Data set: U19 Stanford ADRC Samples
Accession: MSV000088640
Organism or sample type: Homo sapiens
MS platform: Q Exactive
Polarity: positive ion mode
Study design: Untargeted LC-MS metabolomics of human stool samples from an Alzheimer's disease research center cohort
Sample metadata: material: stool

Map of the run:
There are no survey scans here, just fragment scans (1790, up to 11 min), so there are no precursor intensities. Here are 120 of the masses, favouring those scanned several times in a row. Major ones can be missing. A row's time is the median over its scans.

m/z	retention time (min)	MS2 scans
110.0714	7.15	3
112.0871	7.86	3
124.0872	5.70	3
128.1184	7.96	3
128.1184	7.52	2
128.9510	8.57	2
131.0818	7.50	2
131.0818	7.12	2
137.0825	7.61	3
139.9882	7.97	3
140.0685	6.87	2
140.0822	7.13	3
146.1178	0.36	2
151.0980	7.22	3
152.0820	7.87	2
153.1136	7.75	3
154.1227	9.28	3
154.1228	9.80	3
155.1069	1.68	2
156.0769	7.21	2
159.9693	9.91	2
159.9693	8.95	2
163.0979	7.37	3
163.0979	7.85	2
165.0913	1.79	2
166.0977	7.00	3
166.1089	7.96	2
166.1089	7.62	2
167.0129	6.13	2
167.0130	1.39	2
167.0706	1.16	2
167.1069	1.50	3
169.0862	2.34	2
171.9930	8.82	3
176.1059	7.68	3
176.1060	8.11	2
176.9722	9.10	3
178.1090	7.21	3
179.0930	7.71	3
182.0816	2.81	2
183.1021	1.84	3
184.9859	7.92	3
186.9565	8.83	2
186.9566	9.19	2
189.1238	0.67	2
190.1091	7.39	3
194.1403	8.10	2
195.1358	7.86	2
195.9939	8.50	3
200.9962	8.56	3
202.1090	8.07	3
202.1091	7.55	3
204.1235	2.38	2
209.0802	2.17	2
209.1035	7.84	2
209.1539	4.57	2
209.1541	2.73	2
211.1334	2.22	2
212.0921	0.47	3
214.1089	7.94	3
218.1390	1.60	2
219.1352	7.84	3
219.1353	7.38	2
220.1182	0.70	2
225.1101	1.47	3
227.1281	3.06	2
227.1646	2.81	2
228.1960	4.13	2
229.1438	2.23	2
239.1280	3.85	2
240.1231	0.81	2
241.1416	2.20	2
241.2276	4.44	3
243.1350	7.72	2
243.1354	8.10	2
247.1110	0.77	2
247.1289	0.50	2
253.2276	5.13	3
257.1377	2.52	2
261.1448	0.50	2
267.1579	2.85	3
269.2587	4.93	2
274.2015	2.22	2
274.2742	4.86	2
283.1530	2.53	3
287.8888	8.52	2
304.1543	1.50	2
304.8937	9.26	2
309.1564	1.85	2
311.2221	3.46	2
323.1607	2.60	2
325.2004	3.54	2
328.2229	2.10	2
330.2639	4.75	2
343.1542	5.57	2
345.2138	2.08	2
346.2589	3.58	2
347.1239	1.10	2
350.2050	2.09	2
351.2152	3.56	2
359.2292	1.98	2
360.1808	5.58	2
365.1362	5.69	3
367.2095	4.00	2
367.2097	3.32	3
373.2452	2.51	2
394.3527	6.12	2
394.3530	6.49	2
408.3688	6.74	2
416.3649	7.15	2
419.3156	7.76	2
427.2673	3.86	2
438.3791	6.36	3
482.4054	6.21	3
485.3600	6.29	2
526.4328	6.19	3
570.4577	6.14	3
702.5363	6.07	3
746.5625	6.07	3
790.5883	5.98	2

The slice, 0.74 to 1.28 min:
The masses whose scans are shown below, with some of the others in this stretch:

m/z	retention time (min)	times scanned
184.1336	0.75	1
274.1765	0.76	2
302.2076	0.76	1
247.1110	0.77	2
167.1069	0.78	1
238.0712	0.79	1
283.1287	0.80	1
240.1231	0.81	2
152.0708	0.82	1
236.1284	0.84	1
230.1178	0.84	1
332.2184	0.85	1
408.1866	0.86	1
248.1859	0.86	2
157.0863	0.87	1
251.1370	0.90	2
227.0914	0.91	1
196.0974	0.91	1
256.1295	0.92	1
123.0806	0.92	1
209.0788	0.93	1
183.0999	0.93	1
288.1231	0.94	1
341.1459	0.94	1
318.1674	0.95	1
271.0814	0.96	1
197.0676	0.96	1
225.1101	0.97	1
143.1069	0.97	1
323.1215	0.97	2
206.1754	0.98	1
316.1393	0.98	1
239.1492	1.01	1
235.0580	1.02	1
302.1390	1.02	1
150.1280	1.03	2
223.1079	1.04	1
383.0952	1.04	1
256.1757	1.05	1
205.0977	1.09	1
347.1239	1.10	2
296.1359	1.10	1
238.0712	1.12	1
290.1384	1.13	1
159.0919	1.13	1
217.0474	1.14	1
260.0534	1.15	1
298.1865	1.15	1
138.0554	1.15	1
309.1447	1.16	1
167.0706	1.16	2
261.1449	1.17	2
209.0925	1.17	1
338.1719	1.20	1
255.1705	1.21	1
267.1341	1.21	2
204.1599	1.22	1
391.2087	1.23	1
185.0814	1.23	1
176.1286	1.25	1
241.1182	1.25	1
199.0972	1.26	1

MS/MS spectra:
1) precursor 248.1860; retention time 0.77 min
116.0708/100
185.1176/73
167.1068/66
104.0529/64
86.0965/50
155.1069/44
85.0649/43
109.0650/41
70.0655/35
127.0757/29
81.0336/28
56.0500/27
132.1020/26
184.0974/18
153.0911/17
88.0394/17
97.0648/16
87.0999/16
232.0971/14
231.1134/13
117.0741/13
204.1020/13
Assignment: Ion formula probably C12H26NO4+. (p = 0.78).
Peak assignments: 185.1176 = C10H17O3+ | 167.1068 = C10H15O2+ | 155.1069 = C9H15O2+ | 153.0911 = C9H13O2+ | 127.0757 = C7H11O2+ | 109.0650 = C7H9O+ | 97.0648 = C6H9O+ | 85.0649 = C5H9O+ | 81.0336 = C5H5O+

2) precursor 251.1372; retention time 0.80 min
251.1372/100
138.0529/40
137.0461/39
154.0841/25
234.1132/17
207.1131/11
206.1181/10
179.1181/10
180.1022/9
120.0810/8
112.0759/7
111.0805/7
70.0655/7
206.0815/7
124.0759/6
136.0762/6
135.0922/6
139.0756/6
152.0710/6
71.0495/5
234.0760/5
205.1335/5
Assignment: Ion formula probably C11H20N2NaO3+. A better scan would help confirm this. (p = 0.68).
Chance of each structure for C11H20N2O3 [M+Na]+: Leucylproline, CC(C)CC(N)C(=O)N1CCCC1C(=O)O 10% | H-Ile-Pro-OH, CCC(C)C(N)C(=O)N1CCCC1C(=O)O 5% | none of these 85%
Peak assignments: 251.1372 = C11H20N2NaO3+ (precursor) | 180.1022 = C10H14NO2+ | 179.1181 = C10H15N2O+ | 154.0841 = C6H13NNaO2+ (C5H7NO lost) | 152.0710 = C8H10NO2+ | 139.0756 = C8H11O2+ | 138.0529 = C5H9NNaO2+ | 136.0762 = C8H10NO+ | 135.0922 = C8H11N2+ | 124.0759 = C7H10NO+ | 120.0810 = C8H10N+ | 112.0759 = C6H10NO+ | 111.0805 = C7H11O+ | 71.0495 = C4H7O+ | 70.0655 = C4H8N+

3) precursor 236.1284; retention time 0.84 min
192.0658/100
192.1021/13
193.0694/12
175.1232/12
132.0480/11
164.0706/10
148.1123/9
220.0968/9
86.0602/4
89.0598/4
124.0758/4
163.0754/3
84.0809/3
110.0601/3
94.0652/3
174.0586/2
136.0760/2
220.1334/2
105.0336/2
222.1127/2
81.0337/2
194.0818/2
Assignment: Ion formula probably C13H18NO3+. (p = 0.76).
Peak assignments: 220.0968 = C12H14NO3+ (CH4 lost) | 192.1021 = C11H14NO2+ (C2H4O lost) | 192.0658 = C10H10NO3+ (C3H8 lost) | 164.0706 = C9H10NO2+ (C4H8O lost) | 148.1123 = C10H14N+ (C3H4O3 lost) | 86.0602 = C4H8NO+

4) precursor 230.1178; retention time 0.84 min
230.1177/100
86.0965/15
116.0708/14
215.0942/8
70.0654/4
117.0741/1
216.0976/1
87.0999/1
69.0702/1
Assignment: C14H16NO2+; most likely C14H15NO2 as [M+H]+. No structure assigned. (p = 0.94).
Chance of each structure for C14H15NO2 [M+H]+: 5-methoxy-2,3,4,10-tetrahydro-1H-acridin-9-one, COc1cccc2c(=O)c3c([nH]c12)CCCC3 11% | 6-methoxy-2,4-dimethyl-2,3-dihydrofuro[3,2-c]quinoline, COc1cccc2c3c(c(C)nc12)CC(C)O3 6% | none of these 83%
Peak assignments: 230.1177 = C14H16NO2+ (precursor) | 215.0942 = C13H13NO2+• | 116.0708 = C5H10NO2+ | 70.0654 = C4H8N+ | 69.0702 = C5H9+

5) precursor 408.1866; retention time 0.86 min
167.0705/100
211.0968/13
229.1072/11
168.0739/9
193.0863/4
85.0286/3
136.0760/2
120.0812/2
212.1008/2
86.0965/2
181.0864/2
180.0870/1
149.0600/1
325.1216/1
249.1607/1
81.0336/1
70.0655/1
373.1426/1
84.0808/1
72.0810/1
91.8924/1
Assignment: Tentatively COc1cc(CC(O)CO)cc(OC)c1OC1OC(CO)C(O)C(O)C1O or a related isomer (C17H26O10, [M+NH4]+). (p = 0.53).
Peak assignments: 229.1072 = C11H17O5+ | 211.0968 = C11H15O4+ | 167.0705 = C9H11O3+

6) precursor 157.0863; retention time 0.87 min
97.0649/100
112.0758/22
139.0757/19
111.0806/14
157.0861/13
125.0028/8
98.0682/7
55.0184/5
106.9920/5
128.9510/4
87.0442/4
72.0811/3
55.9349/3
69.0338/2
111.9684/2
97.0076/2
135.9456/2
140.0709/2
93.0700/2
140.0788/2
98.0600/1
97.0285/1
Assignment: C8H13O3+; most likely C8H12O3 as [M+H]+. No structure assigned. A better scan would help confirm this. (p = 0.77).
Peak assignments: 157.0861 = C8H13O3+ (precursor) | 139.0757 = C8H11O2+ (H2O lost) | 111.0806 = C7H11O+ (CH2O2 lost) | 97.0649 = C6H9O+ (C2H4O2 lost) | 87.0442 = C4H7O2+ (C4H6O lost) | 55.0184 = C3H3O+

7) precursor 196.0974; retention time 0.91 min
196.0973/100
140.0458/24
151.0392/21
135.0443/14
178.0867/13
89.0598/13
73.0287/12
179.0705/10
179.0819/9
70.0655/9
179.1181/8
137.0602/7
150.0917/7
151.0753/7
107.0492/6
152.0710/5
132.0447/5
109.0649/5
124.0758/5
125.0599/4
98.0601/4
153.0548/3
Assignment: Ion formula probably C10H14NO3+. (p = 0.78).
Peak assignments: 196.0973 = C10H14NO3+ (precursor) | 179.0705 = C10H11O3+ (NH3 lost) | 178.0867 = C10H12NO2+ (H2O lost) | 153.0548 = C8H9O3+ (C2H5N lost) | 152.0710 = C8H10NO2+ (C2H4O lost) | 151.0753 = C9H11O2+ (CH3NO lost) | 151.0392 = C8H7O3+ (C2H7N lost) | 150.0917 = C9H12NO+ (CH2O2 lost) | 137.0602 = C8H9O2+ (C2H5NO lost) | 135.0443 = C8H7O2+ (C2H7NO lost) | 132.0447 = C8H6NO+ | 125.0599 = C7H9O2+ (C3H5NO lost) | 124.0758 = C7H10NO+ (C3H4O2 lost) | 109.0649 = C7H9O+ (C3H5NO2 lost) | 107.0492 = C7H7O+ (C3H7NO2 lost) | 98.0601 = C5H8NO+ (C5H6O2 lost) | 89.0598 = C4H9O2+ | 73.0287 = C3H5O2+ | 70.0655 = C4H8N+

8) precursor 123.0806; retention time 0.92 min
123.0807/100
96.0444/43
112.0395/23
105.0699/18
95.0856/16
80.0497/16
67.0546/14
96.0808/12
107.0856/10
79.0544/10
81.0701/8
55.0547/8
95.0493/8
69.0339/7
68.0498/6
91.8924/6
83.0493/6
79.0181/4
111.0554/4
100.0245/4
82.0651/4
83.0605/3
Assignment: C8H11O+; most likely C8H10O as [M+H]+. No structure assigned.

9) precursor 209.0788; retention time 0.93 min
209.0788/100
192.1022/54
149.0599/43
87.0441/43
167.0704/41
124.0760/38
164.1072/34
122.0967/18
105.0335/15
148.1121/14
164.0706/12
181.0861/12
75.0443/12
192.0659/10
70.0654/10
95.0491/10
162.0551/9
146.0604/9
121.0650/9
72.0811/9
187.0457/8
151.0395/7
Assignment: Low-mass fragments fit 95.0491 C6H7O+, 87.0441 C4H7O2+, 75.0443 C3H7O2+, 72.0811 C4H10N+, 70.0654 C4H8N+. Possible markers: 70.0654 (proline immonium).

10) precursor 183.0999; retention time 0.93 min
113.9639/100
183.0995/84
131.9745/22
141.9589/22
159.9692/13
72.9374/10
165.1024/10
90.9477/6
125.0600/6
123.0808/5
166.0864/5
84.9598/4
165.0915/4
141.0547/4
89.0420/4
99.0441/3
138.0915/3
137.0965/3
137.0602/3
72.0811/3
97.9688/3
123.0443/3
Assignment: Likely inorganic or metal-containing ion. (p = 0.80)

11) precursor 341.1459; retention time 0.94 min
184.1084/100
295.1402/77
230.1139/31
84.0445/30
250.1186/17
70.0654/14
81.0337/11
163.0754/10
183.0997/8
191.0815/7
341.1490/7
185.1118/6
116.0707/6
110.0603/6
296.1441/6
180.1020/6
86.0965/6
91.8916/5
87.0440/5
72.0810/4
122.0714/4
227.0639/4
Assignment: C14H21N4O6+; most likely C14H20N4O6 as [M+H]+. No structure assigned. (p = 0.85).
Peak assignments: 341.1490 = C14H21N4O6+ (precursor) | 295.1402 = C13H19N4O4+ (CH2O2 lost) | 250.1186 = C12H16N3O3+ (C2H5NO3 lost) | 230.1139 = C9H16N3O4+ | 191.0815 = C10H11N2O2+ | 184.1084 = C8H14N3O2+ | 180.1020 = C10H14NO2+ | 163.0754 = C10H11O2+ | 122.0714 = C6H8N3+ | 116.0707 = C5H10NO2+ | 110.0603 = C6H8NO+ | 87.0440 = C4H7O2+ | 86.0965 = C5H12N+ | 84.0445 = C4H6NO+ | 81.0337 = C5H5O+ | 72.0810 = C4H10N+ | 70.0654 = C4H8N+

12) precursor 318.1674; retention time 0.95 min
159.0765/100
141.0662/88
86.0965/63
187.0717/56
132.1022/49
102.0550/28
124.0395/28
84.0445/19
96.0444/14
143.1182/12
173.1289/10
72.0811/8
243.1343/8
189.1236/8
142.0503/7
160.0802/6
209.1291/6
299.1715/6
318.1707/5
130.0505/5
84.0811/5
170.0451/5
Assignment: Tentatively Gly-Glu-Leu, CC(C)CC(NC(=O)C(CCC(=O)O)NC(=O)CN)C(=O)O or a related isomer (C13H23N3O6, [M+H]+). (p = 0.51). Class: Carboxylic acids and derivatives.
Chance of each structure for C13H23N3O6 [M+H]+: Gly-Glu-Leu, CC(C)CC(NC(=O)C(CCC(=O)O)NC(=O)CN)C(=O)O 33% | Gly-Glu-Ile, CCC(C)C(NC(=O)C(CCC(=O)O)NC(=O)CN)C(=O)O 9% | none of these 58%
Peak assignments: 243.1343 = C11H19N2O4+ (C2H5NO2 lost) | 209.1291 = C11H17N2O2+ | 189.1236 = C8H17N2O3+ | 187.0717 = C7H11N2O4+ | 173.1289 = C8H17N2O2+ | 170.0451 = C7H8NO4+ | 159.0765 = C6H11N2O3+ | 143.1182 = C7H15N2O+ | 142.0503 = C6H8NO3+ | 141.0662 = C6H9N2O2+ | 132.1022 = C6H14NO2+ | 130.0505 = C5H8NO3+ | 124.0395 = C6H6NO2+ | 102.0550 = C4H8NO2+ | 96.0444 = C5H6NO+ | 86.0965 = C5H12N+ | 84.0811 = C5H10N+ | 84.0445 = C4H6NO+ | 72.0811 = C4H10N+

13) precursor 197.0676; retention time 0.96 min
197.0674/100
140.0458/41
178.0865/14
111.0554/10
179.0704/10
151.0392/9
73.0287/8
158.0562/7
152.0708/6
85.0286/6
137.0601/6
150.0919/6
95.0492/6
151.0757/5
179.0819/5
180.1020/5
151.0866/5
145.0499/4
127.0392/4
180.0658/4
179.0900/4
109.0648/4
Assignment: Low-mass fragments fit 152.0708 C8H10NO2+, 151.0757 C9H11O2+, 145.0499 C6H9O4+, 140.0458 C5H6N3O2+, 137.0601 C8H9O2+, 127.0392 C6H7O3+, 111.0554 C5H7N2O+, 95.0492 C6H7O+, 73.0287 C3H5O2+.

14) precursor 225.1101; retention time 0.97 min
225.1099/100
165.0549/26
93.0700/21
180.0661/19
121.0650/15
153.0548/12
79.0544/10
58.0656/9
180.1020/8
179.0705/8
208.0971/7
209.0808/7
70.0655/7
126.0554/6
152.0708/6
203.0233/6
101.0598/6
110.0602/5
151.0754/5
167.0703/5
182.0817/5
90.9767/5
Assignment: Low-mass fragments fit 153.0548 C8H9O3+, 152.0708 C8H10NO2+, 101.0598 C5H9O2+, 70.0655 C4H8N+, 58.0656 C3H8N+. Possible markers: 70.0655 (proline immonium).

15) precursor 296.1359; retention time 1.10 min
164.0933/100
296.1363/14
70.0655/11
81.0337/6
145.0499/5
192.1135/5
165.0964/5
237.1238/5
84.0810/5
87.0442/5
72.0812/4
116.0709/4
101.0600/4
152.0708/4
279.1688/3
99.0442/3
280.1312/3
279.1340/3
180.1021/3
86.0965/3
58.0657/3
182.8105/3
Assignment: Ion formula probably C12H18N5O4+. (p = 0.78).
Chance of each structure for C12H17N5O4 [M+H]+: N6,N6-Dimethyladenosine, CN(C)c1ncnc2c1ncn2C1OC(CO)C(O)C1O 15% | CNc1nc(C)nc2c1ncn2C1OC(CO)C(O)C1O 3% | none of these 82%
Peak assignments: 296.1363 = C12H18N5O4+ (precursor) | 192.1135 = C10H14N3O+ | 164.0933 = C7H10N5+ | 145.0499 = C6H9O4+ | 116.0709 = C5H10NO2+ | 87.0442 = C4H7O2+ | 84.0810 = C5H10N+ | 81.0337 = C5H5O+ | 72.0812 = C4H10N+ | 70.0655 = C4H8N+

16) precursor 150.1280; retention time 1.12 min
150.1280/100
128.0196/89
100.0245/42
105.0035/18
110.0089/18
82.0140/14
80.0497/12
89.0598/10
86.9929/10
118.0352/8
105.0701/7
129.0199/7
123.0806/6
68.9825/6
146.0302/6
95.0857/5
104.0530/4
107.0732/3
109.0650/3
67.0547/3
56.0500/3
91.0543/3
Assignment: Ion formula probably C10H16N+. This ion alone may not settle the call. Some main peaks are unassigned, so the spectrum may be mixed.

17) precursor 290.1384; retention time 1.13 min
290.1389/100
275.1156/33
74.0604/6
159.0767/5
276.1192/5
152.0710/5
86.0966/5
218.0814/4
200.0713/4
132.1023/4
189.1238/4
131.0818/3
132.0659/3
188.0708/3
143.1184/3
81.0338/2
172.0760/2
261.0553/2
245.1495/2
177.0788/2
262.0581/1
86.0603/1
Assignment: C16H20NO4+; most likely C16H19NO4 as [M+H]+. No structure assigned. A better scan would help confirm this. (p = 0.71).
Peak assignments: 290.1389 = C16H20NO4+ (precursor) | 275.1156 = C15H17NO4+• | 218.0814 = C12H12NO3+ (C4H8O lost) | 200.0713 = C12H10NO2+ (C4H10O2 lost) | 188.0708 = C11H10NO2+ | 172.0760 = C11H10NO+ | 152.0710 = C8H10NO2+ | 132.1023 = C6H14NO2+ | 132.0659 = C5H10NO3+ | 86.0966 = C5H12N+ | 86.0603 = C4H8NO+ | 81.0338 = C5H5O+ | 74.0604 = C3H8NO+

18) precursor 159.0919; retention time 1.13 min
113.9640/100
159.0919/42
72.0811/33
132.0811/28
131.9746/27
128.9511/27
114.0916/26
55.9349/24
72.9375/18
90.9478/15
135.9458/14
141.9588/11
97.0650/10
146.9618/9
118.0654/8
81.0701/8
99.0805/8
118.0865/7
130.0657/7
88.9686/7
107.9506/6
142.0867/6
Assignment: Ion formula probably C10H11N2+. Some main peaks are unassigned, so the spectrum may be mixed.

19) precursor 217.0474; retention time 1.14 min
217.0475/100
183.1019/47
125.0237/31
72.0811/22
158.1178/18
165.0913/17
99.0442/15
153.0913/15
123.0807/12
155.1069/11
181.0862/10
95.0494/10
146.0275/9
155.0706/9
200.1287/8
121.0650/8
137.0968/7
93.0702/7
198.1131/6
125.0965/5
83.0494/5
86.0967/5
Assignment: Low-mass fragments fit 125.0237 C6H5O3+, 121.0650 C8H9O+, 99.0442 C5H7O2+, 95.0494 C6H7O+, 93.0702 C7H9+, 83.0494 C5H7O+, 72.0811 C4H10N+.

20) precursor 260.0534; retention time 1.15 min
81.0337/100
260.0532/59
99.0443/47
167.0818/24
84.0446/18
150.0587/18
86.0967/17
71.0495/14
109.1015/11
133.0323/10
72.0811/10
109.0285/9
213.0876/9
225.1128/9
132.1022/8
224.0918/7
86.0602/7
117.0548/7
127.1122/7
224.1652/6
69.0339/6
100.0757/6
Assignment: [M+Na]+ of C11H11NO5; best candidate, uncertain: O=C(CN1C(=O)CCC1C(=O)O)c1ccco1. (p = 0.64). Class: Carboxylic acids and derivatives. This ion alone may not settle the call.
Peak assignments: 260.0532 = C11H11NNaO5+ (precursor) | 117.0548 = C5H9O3+ | 109.0285 = C6H5O2+ | 99.0443 = C5H7O2+ | 86.0602 = C4H8NO+ | 84.0446 = C4H6NO+ | 81.0337 = C5H5O+ | 71.0495 = C4H7O+ | 69.0339 = C4H5O+

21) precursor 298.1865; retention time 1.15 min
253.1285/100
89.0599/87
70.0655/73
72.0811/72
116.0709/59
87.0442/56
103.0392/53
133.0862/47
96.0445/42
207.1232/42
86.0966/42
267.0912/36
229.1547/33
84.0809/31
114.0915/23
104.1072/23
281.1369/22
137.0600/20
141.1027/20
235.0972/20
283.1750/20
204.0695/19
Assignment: Composition C12H28NO7+; not identified further. A better scan would help confirm this. (p = 0.95).
Peak assignments: 253.1285 = C10H21O7+ (C2H7N lost) | 207.1232 = C9H19O5+ (C3H9NO2 lost) | 137.0600 = C8H9O2+ | 133.0862 = C6H13O3+ | 103.0392 = C4H7O3+ | 89.0599 = C4H9O2+ | 87.0442 = C4H7O2+

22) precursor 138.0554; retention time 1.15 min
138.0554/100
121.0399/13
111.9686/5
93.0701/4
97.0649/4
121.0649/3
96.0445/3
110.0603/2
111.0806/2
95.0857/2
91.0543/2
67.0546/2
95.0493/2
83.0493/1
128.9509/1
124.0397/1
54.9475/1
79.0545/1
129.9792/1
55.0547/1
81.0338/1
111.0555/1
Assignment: Ion formula probably C7H8NO2+.

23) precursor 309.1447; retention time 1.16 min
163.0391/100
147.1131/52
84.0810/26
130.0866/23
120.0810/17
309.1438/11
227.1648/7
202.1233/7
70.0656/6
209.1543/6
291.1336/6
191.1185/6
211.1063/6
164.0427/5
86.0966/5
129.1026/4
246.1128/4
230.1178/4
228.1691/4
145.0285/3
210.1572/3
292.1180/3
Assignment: [M+H]+ of C15H20N2O5; best candidate, uncertain: Caffeoyl lysine, NC(CCCCNC(=O)C=Cc1ccc(O)c(O)c1)C(=O)O. (p = 0.51).
Chance of each structure for C15H20N2O5 [M+H]+: Caffeoyl lysine, NC(CCCCNC(=O)C=Cc1ccc(O)c(O)c1)C(=O)O 51% | NCCCCC(NC(=O)C=Cc1ccc(O)c(O)c1)C(=O)O (in silico) 8% | none of these 41%
Peak assignments: 309.1438 = C15H21N2O5+ (precursor) | 291.1336 = C15H19N2O4+ (H2O lost) | 209.1543 = C13H21O2+ (C2N2O3 lost) | 202.1233 = C13H16NO+ | 191.1185 = C11H15N2O+ | 163.0391 = C9H7O3+ | 147.1131 = C6H15N2O2+ | 130.0866 = C6H12NO2+ | 120.0810 = C8H10N+ | 86.0966 = C5H12N+ | 84.0810 = C5H10N+ | 70.0656 = C4H8N+

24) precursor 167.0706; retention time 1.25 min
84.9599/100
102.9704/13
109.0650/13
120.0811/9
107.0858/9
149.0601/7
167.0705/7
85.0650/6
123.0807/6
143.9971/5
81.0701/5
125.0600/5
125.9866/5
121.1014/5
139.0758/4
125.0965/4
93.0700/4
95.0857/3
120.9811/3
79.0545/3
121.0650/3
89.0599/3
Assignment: C9H11O3+; most likely C9H10O3 as [M+H]+. No structure assigned. Some main peaks are unassigned, so the spectrum may be mixed.

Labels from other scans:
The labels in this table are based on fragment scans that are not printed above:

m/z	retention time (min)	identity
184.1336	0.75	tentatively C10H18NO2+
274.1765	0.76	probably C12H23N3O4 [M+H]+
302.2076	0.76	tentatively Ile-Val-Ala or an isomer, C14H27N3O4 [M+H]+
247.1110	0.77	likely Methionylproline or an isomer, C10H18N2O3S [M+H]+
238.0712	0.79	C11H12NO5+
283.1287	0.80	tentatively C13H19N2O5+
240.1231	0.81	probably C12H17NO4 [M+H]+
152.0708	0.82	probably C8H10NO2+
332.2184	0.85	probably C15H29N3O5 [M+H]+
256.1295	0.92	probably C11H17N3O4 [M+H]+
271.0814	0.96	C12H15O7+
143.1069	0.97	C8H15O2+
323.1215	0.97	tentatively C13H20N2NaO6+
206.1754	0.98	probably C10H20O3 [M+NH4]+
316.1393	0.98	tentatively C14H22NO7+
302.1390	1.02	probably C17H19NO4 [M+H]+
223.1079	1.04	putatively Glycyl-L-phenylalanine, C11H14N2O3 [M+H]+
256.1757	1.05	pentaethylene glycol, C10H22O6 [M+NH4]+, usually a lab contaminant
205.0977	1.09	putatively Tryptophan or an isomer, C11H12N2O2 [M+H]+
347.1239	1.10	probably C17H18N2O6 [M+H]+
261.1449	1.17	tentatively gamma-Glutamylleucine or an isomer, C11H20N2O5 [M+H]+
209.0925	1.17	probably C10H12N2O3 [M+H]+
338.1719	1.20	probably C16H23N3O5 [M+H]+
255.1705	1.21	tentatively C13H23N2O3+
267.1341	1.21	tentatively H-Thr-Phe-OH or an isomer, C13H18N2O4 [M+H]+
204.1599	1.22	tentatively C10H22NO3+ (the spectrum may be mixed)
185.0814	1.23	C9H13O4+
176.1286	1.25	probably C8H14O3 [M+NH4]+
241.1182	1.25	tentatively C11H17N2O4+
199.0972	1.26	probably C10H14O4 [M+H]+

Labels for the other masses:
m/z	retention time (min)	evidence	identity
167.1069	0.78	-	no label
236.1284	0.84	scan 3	tentatively C13H18NO3+
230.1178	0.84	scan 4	probably C14H15NO2 [M+H]+
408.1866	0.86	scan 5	tentatively COc1cc(CC(O)CO)cc(OC)c1OC1OC(CO)C(O)C(O)C1O or an isomer, C17H26O10 [M+NH4]+
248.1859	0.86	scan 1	tentatively C12H26NO4+
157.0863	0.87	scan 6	probably C8H12O3 [M+H]+
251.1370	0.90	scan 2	tentatively C11H20N2NaO3+
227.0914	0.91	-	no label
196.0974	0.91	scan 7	tentatively C10H14NO3+
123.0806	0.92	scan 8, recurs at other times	probably C8H10O [M+H]+ (perhaps background, or a peak's tail)
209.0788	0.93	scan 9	no label
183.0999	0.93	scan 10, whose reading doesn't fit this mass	no label
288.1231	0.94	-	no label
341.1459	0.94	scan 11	probably C14H20N4O6 [M+H]+
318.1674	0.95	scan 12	tentatively Gly-Glu-Leu or an isomer, C13H23N3O6 [M+H]+
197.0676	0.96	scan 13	no label
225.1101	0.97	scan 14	no label
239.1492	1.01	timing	probably [M+H]+ of the molecule that gives 256.1757 (pentaethylene glycol), usually a lab contaminant
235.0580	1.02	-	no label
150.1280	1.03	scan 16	tentatively C10H16N+ (the spectrum may be mixed)
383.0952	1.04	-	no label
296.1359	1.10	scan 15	tentatively C12H18N5O4+
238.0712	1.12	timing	probably [M+H]+ of the molecule that gives 260.0534 (tentatively O=C(CN1C(=O)CCC1C(=O)O)c1ccco1)
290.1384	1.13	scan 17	probably C16H19NO4 [M+H]+
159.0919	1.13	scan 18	tentatively C10H11N2+ (the spectrum may be mixed)
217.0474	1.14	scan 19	no label
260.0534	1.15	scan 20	tentatively O=C(CN1C(=O)CCC1C(=O)O)c1ccco1, C11H11NO5 [M+Na]+
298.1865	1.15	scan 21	probably C12H28NO7+
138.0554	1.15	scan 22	tentatively C7H8NO2+
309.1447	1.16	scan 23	tentatively Caffeoyl lysine, C15H20N2O5 [M+H]+
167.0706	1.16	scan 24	probably C9H10O3 [M+H]+ (the spectrum may be mixed)
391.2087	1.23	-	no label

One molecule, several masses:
- At 1.05 min, 2 masses probably come from one molecule, pentaethylene glycol (C10H22O6), usually a lab contaminant: 256.1757 [M+NH4]+ and 239.1492 [M+H]+.
- At 1.15 min, 2 masses probably come from one molecule, tentatively O=C(CN1C(=O)CCC1C(=O)O)c1ccco1 (C11H11NO5): 260.0534 [M+Na]+ and 238.0712 [M+H]+.